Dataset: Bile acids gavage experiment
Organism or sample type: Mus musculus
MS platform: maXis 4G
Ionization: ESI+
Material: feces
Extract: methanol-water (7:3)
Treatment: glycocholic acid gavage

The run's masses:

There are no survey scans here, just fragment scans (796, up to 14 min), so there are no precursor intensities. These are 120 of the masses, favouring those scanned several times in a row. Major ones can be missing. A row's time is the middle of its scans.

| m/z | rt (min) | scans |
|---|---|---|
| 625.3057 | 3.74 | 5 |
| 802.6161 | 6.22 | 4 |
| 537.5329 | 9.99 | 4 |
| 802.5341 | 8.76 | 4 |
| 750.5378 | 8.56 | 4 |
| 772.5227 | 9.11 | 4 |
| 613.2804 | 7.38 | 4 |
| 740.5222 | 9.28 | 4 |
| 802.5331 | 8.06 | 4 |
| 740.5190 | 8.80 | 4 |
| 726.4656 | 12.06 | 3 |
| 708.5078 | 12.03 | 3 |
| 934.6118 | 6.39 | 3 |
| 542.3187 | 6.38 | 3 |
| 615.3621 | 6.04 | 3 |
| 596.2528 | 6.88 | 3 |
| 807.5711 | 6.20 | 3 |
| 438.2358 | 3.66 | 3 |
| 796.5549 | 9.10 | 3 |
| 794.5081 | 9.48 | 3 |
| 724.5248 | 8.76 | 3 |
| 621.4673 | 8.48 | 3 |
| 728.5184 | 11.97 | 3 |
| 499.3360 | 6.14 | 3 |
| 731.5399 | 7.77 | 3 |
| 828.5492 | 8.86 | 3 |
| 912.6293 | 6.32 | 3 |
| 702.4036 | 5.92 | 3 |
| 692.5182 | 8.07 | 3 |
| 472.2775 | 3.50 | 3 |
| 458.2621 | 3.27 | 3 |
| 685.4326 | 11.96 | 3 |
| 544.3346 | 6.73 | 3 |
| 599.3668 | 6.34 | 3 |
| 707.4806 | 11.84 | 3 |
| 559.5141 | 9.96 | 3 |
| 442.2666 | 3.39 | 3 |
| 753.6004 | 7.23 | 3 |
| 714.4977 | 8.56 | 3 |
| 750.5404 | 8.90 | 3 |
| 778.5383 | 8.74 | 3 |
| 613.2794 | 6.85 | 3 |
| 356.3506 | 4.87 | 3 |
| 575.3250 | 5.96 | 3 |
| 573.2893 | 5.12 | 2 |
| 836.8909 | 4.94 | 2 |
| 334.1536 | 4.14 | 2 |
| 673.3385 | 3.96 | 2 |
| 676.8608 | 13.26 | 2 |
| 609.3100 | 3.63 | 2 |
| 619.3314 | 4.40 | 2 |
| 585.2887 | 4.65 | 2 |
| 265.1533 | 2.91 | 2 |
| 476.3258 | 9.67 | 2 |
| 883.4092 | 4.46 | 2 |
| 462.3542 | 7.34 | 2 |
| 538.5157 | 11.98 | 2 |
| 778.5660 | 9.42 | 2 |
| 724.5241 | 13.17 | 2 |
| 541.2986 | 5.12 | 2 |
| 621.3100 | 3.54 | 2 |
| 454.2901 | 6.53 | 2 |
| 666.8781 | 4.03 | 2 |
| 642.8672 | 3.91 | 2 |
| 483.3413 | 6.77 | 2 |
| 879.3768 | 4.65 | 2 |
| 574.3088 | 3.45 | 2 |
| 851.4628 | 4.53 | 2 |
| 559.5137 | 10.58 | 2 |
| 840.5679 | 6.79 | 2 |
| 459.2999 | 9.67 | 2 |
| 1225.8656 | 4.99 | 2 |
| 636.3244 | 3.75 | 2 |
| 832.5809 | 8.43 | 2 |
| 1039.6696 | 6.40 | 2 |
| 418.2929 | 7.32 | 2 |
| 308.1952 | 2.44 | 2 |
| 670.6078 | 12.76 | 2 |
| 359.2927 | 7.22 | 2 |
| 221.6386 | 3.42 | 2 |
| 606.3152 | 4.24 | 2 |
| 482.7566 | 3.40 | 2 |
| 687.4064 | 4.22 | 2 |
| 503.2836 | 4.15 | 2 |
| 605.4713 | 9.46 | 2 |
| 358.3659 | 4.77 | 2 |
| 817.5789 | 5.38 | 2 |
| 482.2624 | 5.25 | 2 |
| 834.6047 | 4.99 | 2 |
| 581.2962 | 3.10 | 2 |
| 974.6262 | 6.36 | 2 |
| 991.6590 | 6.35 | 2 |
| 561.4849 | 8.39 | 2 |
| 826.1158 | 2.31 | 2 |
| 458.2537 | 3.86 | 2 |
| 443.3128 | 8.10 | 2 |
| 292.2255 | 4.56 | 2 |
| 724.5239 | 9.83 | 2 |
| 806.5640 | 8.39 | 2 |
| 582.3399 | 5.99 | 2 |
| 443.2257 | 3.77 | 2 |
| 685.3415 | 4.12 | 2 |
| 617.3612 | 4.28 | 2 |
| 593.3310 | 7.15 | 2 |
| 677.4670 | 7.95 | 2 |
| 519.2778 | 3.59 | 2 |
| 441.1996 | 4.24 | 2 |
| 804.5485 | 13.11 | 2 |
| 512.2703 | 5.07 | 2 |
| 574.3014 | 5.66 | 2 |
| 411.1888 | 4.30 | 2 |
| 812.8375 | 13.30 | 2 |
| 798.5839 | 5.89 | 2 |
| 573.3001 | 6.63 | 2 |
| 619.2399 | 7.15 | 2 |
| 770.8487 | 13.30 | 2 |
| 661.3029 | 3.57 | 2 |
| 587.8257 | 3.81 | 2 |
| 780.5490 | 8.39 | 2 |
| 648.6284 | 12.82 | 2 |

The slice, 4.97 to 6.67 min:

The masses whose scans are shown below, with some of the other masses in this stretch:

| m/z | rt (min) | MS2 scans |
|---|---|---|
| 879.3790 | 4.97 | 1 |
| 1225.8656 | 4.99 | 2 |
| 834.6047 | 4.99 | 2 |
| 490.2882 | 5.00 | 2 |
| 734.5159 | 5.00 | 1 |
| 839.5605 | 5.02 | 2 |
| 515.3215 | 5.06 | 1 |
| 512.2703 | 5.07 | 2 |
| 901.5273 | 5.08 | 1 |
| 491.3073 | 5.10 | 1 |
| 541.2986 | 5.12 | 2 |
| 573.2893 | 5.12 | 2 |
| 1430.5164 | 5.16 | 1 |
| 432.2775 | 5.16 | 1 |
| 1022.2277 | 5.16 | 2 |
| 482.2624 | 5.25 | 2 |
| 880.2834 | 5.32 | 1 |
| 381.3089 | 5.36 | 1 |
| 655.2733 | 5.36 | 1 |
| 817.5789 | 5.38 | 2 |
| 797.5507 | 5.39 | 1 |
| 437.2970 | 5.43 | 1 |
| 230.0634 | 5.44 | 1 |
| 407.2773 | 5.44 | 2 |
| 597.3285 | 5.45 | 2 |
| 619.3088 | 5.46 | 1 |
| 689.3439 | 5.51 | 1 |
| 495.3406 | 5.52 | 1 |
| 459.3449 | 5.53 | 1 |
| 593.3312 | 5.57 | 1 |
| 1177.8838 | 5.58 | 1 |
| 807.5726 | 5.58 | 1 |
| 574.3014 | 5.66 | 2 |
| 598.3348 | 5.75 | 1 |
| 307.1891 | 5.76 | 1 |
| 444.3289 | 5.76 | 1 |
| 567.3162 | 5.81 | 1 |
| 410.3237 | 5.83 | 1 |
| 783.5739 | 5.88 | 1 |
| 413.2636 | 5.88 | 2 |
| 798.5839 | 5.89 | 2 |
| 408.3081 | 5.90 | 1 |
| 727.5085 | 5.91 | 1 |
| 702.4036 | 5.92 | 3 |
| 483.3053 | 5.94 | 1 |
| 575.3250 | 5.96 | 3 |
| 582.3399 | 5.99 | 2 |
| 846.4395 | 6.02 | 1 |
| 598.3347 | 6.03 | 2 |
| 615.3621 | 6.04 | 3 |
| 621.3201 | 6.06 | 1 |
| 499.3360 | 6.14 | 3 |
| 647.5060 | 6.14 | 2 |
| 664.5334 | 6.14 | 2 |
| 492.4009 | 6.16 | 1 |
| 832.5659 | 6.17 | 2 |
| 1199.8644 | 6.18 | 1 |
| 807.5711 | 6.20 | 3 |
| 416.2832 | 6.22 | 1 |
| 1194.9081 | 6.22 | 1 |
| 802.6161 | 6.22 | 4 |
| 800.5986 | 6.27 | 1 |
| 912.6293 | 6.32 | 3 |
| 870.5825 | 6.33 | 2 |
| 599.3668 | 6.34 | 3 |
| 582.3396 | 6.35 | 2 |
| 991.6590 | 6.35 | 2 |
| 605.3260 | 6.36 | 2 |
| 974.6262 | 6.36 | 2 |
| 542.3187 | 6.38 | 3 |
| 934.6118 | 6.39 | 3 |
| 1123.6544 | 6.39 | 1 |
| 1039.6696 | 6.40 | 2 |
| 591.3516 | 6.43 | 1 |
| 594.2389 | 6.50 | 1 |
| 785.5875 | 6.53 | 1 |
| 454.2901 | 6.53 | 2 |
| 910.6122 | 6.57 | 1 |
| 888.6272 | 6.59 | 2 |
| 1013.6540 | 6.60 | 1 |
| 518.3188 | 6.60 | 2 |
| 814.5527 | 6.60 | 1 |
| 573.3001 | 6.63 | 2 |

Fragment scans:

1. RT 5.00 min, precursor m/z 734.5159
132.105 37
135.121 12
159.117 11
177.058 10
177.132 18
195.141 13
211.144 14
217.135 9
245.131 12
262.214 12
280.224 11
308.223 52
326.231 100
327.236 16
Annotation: Small ions: 159.117 C12H15+.

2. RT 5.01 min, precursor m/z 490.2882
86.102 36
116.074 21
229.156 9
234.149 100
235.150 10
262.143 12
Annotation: Ion formula probably C26H40N3O6+. This scan alone may not settle the call.
Fragment ions:
- 262.143 C15H20NO3+
- 234.149 C14H20NO2+
- 229.156 C11H21N2O3+

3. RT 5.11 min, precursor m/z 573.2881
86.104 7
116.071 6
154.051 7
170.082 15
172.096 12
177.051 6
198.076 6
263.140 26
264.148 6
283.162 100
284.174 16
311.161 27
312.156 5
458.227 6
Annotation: Ion formula probably C29H41N4O8+. This scan alone may not settle the call.
Fragment ions:
- 458.227 C24H32N3O6+ loss of C5H9NO2
- 312.156 C14H22N3O5+
- 311.161 C15H23N2O5+
- 284.174 C14H24N2O4+•
- 283.162 C9H23N4O6+
- 264.148 C17H18N3+
- 263.140 C14H19N2O3+
- 198.076 C9H12NO4+
- 177.051 C5H9N2O5+
- 170.082 C8H12NO3+
- 154.051 C7H8NO3+
- 116.071 C5H10NO2+

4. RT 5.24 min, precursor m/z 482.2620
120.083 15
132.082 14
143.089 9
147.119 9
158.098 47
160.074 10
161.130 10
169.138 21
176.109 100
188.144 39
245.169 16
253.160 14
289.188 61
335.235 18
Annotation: Small ions: 158.098 C11H12N+, 132.082 C9H10N+.

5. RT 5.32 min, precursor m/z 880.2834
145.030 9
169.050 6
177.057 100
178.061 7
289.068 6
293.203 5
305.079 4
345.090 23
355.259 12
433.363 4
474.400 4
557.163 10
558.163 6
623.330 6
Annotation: Ion formula probably C40H50NO21+.
Fragment ions:
- 557.163 C28H29O12+
- 345.090 C25H13O2+
- 305.079 C19H13O4+
- 177.057 C13H7N+•
- 169.050 C8H9O4+

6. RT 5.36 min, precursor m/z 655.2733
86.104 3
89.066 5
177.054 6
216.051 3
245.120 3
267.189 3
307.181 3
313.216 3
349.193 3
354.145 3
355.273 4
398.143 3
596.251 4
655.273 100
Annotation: Ion formula probably C36H39N4O8+. This scan alone may not settle the call.
Fragment ions:
- 655.273 C36H39N4O8+ (precursor)
- 596.251 C35H36N2O7+•
- 354.145 C19H20N3O4+
- 313.216 C21H29O2+
- 307.181 C20H23N2O+
- 245.120 C18H15N+•
- 216.051 C8H10NO6+
- 177.054 C10H9O3+

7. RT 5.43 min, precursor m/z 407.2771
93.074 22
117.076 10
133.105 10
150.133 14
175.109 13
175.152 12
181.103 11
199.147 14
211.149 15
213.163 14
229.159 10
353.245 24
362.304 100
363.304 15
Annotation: Ion formula probably C24H39O5+. Some main peaks are unassigned, so the spectrum may be mixed.

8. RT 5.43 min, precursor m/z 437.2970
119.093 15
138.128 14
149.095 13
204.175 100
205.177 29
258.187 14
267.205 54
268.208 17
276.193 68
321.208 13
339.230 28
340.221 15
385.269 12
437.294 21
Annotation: Ion formula probably C24H41N2O5+. This scan alone may not settle the call.
Fragment ions:
- 385.269 C20H37N2O5+ loss of C4H4
- 321.208 C19H29O4+ loss of C5H12N2O
- 267.205 C15H27N2O2+ loss of C9H14O3
- 258.187 C17H24NO+ loss of C7H17NO4
- 204.175 C14H22N+
- 149.095 C10H13O+
- 138.128 C9H16N+

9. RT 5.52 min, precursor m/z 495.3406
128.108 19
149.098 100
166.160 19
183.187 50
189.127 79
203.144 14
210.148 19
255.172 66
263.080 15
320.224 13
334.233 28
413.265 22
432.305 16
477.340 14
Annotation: Ion formula probably C27H47N2O6+. This scan alone may not settle the call.
Fragment ions:
- 413.265 C21H37N2O6+ loss of C6H10
- 320.224 C19H30NO3+ loss of C8H17NO3
- 255.172 C13H23N2O3+
- 210.148 C12H20NO2+
- 203.144 C14H19O+
- 189.127 C13H17O+
- 183.187 C11H23N2+
- 166.160 C11H20N+
- 128.108 C7H14NO+

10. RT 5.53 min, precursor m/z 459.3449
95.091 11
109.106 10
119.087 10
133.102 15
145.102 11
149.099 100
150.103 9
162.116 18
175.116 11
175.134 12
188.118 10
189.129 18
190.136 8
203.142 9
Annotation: Ion formula probably C29H47O4+. Some main peaks are unassigned, so the spectrum may be mixed.

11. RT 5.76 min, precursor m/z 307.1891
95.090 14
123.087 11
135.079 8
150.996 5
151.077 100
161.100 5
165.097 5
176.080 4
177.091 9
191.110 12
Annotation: Ion formula C18H27O4+; adduct and structure open. This scan alone may not settle the call. Some main peaks are unassigned, so the spectrum may be mixed.

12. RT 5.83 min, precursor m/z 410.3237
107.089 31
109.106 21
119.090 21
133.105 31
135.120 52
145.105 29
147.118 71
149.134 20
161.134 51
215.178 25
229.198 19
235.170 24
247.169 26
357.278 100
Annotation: Ion formula C24H44NO4+; adduct and structure open. This scan alone may not settle the call. Some main peaks are unassigned, so the spectrum may be mixed.

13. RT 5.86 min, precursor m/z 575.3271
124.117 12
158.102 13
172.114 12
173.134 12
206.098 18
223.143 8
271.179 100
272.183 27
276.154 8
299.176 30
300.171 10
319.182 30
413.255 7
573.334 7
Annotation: Small ions: 173.134 C13H17+.

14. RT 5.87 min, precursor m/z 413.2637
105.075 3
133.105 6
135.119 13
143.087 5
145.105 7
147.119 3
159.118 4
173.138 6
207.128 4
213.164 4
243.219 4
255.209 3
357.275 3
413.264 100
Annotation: C24H38NaO4+; most likely C24H38O4 as [M+Na]+. No structure assigned.

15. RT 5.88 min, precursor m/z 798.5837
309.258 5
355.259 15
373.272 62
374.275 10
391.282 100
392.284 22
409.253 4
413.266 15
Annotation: Ion formula C48H80NO8+; adduct and structure open. This ion alone may not settle the call.

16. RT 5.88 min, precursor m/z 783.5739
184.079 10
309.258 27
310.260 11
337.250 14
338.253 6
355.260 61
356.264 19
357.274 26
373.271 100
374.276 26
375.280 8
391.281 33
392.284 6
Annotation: Ion formula probably C48H79O8+. This spectrum alone may not be enough to confirm it.

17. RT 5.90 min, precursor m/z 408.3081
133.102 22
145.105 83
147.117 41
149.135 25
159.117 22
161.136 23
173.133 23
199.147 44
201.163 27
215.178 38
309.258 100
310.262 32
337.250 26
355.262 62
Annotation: Comes out with scan 14, and together they fit one molecule, C24H38O4, as [M+Na]+ there and [M+NH4]+ here. [M+NH4]+ of C24H38O4; best candidate, uncertain: 12-Ketolithocholic acid, CC(CCC(=O)O)C1CCC2C3CCC4CC(O)CCC4(C)C3CC(=O)C12C.
Possible structures for C24H38O4 [M+NH4]+ (probability):
- 12-Ketolithocholic acid, CC(CCC(=O)O)C1CCC2C3CCC4CC(O)CCC4(C)C3CC(=O)C12C, p=0.56
- 7beta-Hydroxy-12-oxo-5beta-cholan-24-oic Acid, CC(CCC(=O)O)C1CCC2C3C(O)CC4CCCCC4(C)C3CC(=O)C12C, p=0.06
- 7alpha-hydroxy-3-oxo-5beta-cholan-24-oate, CC(CCC(=O)O)C1CCC2C3C(O)CC4CC(=O)CCC4(C)C3CCC12C, p=0.06
- something else, p=0.32
Fragment ions:
- 355.262 C24H35O2+ loss of 2 H2O + NH3
- 309.258 C23H33+
- 215.178 C16H23+ loss of C8H19NO4
- 201.163 C15H21+
- 199.147 C15H19+
- 173.133 C13H17+
- 159.117 C12H15+
- 147.117 C11H15+
- 133.102 C10H13+

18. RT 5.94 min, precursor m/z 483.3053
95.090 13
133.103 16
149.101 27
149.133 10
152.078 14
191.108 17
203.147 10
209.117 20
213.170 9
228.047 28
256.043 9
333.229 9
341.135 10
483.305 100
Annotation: Ion formula probably C28H44NaO5+. This ion alone may not settle the call.

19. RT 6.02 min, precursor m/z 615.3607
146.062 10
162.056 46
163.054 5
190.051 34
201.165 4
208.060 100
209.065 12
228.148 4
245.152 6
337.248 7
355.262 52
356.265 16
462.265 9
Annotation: Ion formula probably C34H51N2O8+. Class: Steroids and steroid derivatives.
Fragment ions:
- 337.248 C19H33N2O3+
- 245.152 C16H21O2+
- 208.060 C10H10NO4+
- 201.165 C15H21+
- 190.051 C10H8NO3+
- 163.054 C13H7+
- 162.056 C9H8NO2+

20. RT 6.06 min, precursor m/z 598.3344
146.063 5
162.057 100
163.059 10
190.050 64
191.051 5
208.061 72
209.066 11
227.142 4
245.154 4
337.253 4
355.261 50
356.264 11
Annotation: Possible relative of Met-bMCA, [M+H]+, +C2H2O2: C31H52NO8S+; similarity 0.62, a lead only.

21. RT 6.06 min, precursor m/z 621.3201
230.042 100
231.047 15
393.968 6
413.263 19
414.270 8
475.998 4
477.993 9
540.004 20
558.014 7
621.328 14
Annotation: Ion formula probably C31H50NaO11+.

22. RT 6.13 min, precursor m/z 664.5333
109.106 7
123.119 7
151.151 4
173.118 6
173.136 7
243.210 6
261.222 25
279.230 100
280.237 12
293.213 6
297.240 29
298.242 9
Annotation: Ion formula probably C36H74NO9+. This ion alone may not settle the call.
Fragment ions:
- 293.213 C18H29O3+
- 279.230 C18H31O2+
- 261.222 C18H29O+
- 243.210 C18H27+
- 173.118 C9H17O3+

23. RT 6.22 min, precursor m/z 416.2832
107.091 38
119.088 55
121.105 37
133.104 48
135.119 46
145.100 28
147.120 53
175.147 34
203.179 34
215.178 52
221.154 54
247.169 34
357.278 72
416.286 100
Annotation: Ion formula probably C24H40NaO4+. What was isolated is the M+1 isotope of that ion.

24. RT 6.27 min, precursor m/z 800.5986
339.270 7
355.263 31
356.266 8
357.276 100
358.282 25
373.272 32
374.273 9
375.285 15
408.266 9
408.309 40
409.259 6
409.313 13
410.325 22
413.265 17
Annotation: Ion formula probably C48H82NO8+.

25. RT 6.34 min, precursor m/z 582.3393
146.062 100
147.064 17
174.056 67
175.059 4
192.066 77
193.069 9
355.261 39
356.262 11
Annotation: Ion formula C34H48NO7+; adduct and structure open. This scan alone may not settle the call.

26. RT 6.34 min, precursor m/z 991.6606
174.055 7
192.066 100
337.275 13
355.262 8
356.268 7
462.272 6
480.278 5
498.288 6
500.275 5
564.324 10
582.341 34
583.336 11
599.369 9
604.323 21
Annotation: Ion formula probably C48H101N2O14P2+. This scan alone may not settle the call.
Fragment ions:
- 582.341 C27H53NO10P+
- 192.066 C10H10NO3+
- 174.055 C10H8NO2+

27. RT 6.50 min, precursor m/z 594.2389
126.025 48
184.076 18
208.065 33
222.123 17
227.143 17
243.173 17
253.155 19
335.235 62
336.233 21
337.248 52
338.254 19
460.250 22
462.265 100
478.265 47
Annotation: Ion formula probably C26H44NO10S2+.
Fragment ions:
- 460.250 C23H40O7S+•
- 336.233 C23H30NO+
- 335.235 C24H31O+
- 227.143 C16H19O+
- 208.065 C7H14NO4S+
- 184.076 C12H10NO+

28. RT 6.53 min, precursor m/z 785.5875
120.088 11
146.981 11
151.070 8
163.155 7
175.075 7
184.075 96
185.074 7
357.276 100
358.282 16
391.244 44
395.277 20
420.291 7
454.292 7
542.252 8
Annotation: Small ions: 163.155 C6H19N4O+.

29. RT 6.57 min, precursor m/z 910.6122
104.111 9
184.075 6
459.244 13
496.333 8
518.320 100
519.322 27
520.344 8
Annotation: Ion formula probably C48H90NNaO11P+. This ion alone may not settle the call.
Fragment ions:
- 518.320 C24H50NNaO7P+
- 184.075 C12H10NO+

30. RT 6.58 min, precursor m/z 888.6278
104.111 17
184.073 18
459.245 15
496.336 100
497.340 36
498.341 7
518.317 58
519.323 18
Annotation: Ion formula probably C48H91NO11P+. This scan alone may not settle the call.

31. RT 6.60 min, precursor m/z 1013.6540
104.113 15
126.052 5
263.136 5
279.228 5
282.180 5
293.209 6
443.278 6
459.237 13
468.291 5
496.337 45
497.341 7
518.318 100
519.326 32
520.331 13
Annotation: Ion formula probably C48H100N2NaO14P2+.

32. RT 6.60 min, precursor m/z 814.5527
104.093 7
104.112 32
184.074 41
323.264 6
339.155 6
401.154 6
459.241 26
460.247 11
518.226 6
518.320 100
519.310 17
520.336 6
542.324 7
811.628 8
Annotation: Ion formula probably C44H81NO10P+. Class: Glycerophospholipids.
Possible structures (probability):
- p-isopgf2-pc, CCCCCCCCCCCCCCCC(=O)OCC(COP(=O)([O-])OCC[N+](C)(C)C)OC(=O)CCCC=CCC1C(O)CC(O)C1C=CC(O)CCCCC as [M+H-H2O]+, p=0.07
- CCCCCCCCCCCCCCC=COCC(COP(=O)([O-])OCC[N+](C)(C)C)OC(=O)CCCC=CCC1C(=O)CC(O)C1C=CC(O)CCCCC as [M+H]+, p=0.05
- CCCCCCCCCCCCCCC=COCC(COP(=O)([O-])OCC[N+](C)(C)C)OC(=O)CCCC=CCC1C(O)CC(=O)C1C=CC(O)CCCCC as [M+H]+, p=0.04
- something else, p=0.84
Fragment ions:
- 542.324 C28H49NO7P+
- 519.310 C26H48O8P+
- 459.241 C22H38NO7P+•
- 339.155 C14H28O7P+
- 184.074 C5H15NO4P+

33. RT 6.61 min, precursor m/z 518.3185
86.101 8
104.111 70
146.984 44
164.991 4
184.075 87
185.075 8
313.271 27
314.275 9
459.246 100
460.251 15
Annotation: [M+Na]+ of LPC 16:0, C24H50NO7P.
Fragment ions:
- 459.246 C21H41NaO7P+ loss of C3H9N
- 146.984 C4H4O4P+

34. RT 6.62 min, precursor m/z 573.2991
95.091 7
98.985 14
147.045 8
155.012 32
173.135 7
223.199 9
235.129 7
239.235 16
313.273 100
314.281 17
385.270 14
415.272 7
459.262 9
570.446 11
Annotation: Probably LPI 16:0, C25H49O12P, as [M+H]+.
Fragment ions:
- 459.262 C23H39O9+
- 415.272 C22H39O7+
- 385.270 C18H42O6P+ loss of C7H8O6
- 313.273 C19H37O3+
- 147.045 C9H7O2+
- 98.985 H4O4P+

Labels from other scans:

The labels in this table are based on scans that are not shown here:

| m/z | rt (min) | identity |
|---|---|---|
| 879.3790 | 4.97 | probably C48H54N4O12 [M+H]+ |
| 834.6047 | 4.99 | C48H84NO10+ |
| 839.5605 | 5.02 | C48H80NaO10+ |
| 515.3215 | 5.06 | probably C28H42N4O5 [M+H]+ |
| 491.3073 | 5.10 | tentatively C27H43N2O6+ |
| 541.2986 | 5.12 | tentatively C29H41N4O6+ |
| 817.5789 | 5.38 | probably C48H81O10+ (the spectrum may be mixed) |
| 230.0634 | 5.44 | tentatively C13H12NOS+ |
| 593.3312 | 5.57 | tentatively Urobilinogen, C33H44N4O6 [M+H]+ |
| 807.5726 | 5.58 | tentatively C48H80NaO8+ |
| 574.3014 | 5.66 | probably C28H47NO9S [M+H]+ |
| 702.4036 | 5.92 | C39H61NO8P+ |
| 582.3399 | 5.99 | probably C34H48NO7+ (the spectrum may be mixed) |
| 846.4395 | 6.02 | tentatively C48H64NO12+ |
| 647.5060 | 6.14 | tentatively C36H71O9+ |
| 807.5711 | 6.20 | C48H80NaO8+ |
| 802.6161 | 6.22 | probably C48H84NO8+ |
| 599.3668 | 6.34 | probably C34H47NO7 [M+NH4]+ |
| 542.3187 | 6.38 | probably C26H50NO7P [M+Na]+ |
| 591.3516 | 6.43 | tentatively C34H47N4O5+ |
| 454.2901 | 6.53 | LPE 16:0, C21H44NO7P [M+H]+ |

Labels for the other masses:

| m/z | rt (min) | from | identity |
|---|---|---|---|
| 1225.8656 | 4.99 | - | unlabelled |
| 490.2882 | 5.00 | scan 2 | tentatively C26H40N3O6+ |
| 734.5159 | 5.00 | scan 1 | unlabelled |
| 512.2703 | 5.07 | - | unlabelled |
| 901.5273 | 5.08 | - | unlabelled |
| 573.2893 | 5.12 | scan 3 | tentatively C29H41N4O8+ |
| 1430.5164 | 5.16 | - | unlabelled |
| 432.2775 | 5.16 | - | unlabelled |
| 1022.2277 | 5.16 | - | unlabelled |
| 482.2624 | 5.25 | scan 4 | unlabelled |
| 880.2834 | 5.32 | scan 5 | tentatively C40H50NO21+ |
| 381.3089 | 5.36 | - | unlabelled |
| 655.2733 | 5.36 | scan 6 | tentatively C36H39N4O8+ |
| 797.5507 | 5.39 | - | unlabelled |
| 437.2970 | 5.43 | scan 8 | tentatively C24H41N2O5+ |
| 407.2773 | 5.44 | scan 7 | tentatively C24H39O5+ (the spectrum may be mixed) |
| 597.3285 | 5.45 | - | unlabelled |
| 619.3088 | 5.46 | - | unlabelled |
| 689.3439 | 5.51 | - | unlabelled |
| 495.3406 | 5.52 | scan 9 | tentatively C27H47N2O6+ |
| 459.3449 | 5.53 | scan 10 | tentatively C29H47O4+ (the spectrum may be mixed) |
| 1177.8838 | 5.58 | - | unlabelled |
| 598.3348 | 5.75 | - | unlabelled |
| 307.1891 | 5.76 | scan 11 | probably C18H27O4+ (the spectrum may be mixed) |
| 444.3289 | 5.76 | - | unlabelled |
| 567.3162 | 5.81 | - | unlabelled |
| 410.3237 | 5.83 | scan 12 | probably C24H44NO4+ (the spectrum may be mixed) |
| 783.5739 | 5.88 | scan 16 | tentatively C48H79O8+ |
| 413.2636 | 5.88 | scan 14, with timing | probably [M+Na]+ of the molecule that gives 408.3081 (tentatively 12-Ketolithocholic acid) |
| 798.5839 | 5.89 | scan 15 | probably C48H80NO8+ |
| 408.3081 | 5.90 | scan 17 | tentatively 12-Ketolithocholic acid, C24H38O4 [M+NH4]+ |
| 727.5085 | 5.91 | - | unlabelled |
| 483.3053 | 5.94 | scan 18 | tentatively C28H44NaO5+ |
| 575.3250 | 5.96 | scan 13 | unlabelled |
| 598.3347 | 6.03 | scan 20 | unlabelled |
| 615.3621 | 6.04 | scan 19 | tentatively C34H51N2O8+ |
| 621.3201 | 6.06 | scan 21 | tentatively C31H50NaO11+ |
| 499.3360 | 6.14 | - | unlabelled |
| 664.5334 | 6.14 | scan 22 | tentatively C36H74NO9+ |
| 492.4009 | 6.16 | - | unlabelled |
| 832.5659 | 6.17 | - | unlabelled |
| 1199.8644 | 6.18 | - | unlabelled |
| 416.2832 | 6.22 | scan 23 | perhaps an isotope peak of C24H40NaO4+ |
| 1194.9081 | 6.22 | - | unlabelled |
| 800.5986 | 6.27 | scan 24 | tentatively C48H82NO8+ |
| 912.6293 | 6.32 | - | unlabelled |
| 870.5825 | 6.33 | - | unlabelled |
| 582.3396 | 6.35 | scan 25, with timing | probably [M+H]+ of the molecule that gives 599.3668 (C34H47NO7) |
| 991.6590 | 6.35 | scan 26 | tentatively C48H101N2O14P2+ |
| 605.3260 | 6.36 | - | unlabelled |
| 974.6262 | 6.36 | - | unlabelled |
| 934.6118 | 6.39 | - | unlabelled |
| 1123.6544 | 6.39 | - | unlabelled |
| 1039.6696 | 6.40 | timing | probably [2M+H]+ of the molecule that gives 542.3187 (C26H50NO7P) |
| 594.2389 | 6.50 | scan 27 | tentatively C26H44NO10S2+ |
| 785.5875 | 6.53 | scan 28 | unlabelled |
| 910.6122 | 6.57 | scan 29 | tentatively C48H90NNaO11P+ |
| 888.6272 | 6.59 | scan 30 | tentatively C48H91NO11P+ |
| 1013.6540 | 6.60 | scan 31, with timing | probably [2M+Na]+ of the molecule that gives 518.3188 (LPC 16:0) |
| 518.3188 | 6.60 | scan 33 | LPC 16:0, C24H50NO7P [M+Na]+ |
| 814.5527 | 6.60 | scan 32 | tentatively C44H81NO10P+ |
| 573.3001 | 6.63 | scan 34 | likely LPI 16:0, C25H49O12P [M+H]+ |

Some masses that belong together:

- At 5.90 min, 2 masses probably come from one molecule, tentatively 12-Ketolithocholic acid (C24H38O4): 408.3081 [M+NH4]+ and 413.2636 [M+Na]+.
- At 6.34 min, 2 masses probably come from one molecule, C34H47NO7: 599.3668 [M+NH4]+ and 582.3396 [M+H]+.
- At 6.38 min, 2 masses probably come from one molecule, C26H50NO7P: 542.3187 [M+Na]+ and 1039.6696 [2M+H]+.
- At 6.60 min, 2 masses probably come from one molecule, LPC 16:0 (C24H50NO7P): 518.3188 [M+Na]+ and 1013.6540 [2M+Na]+.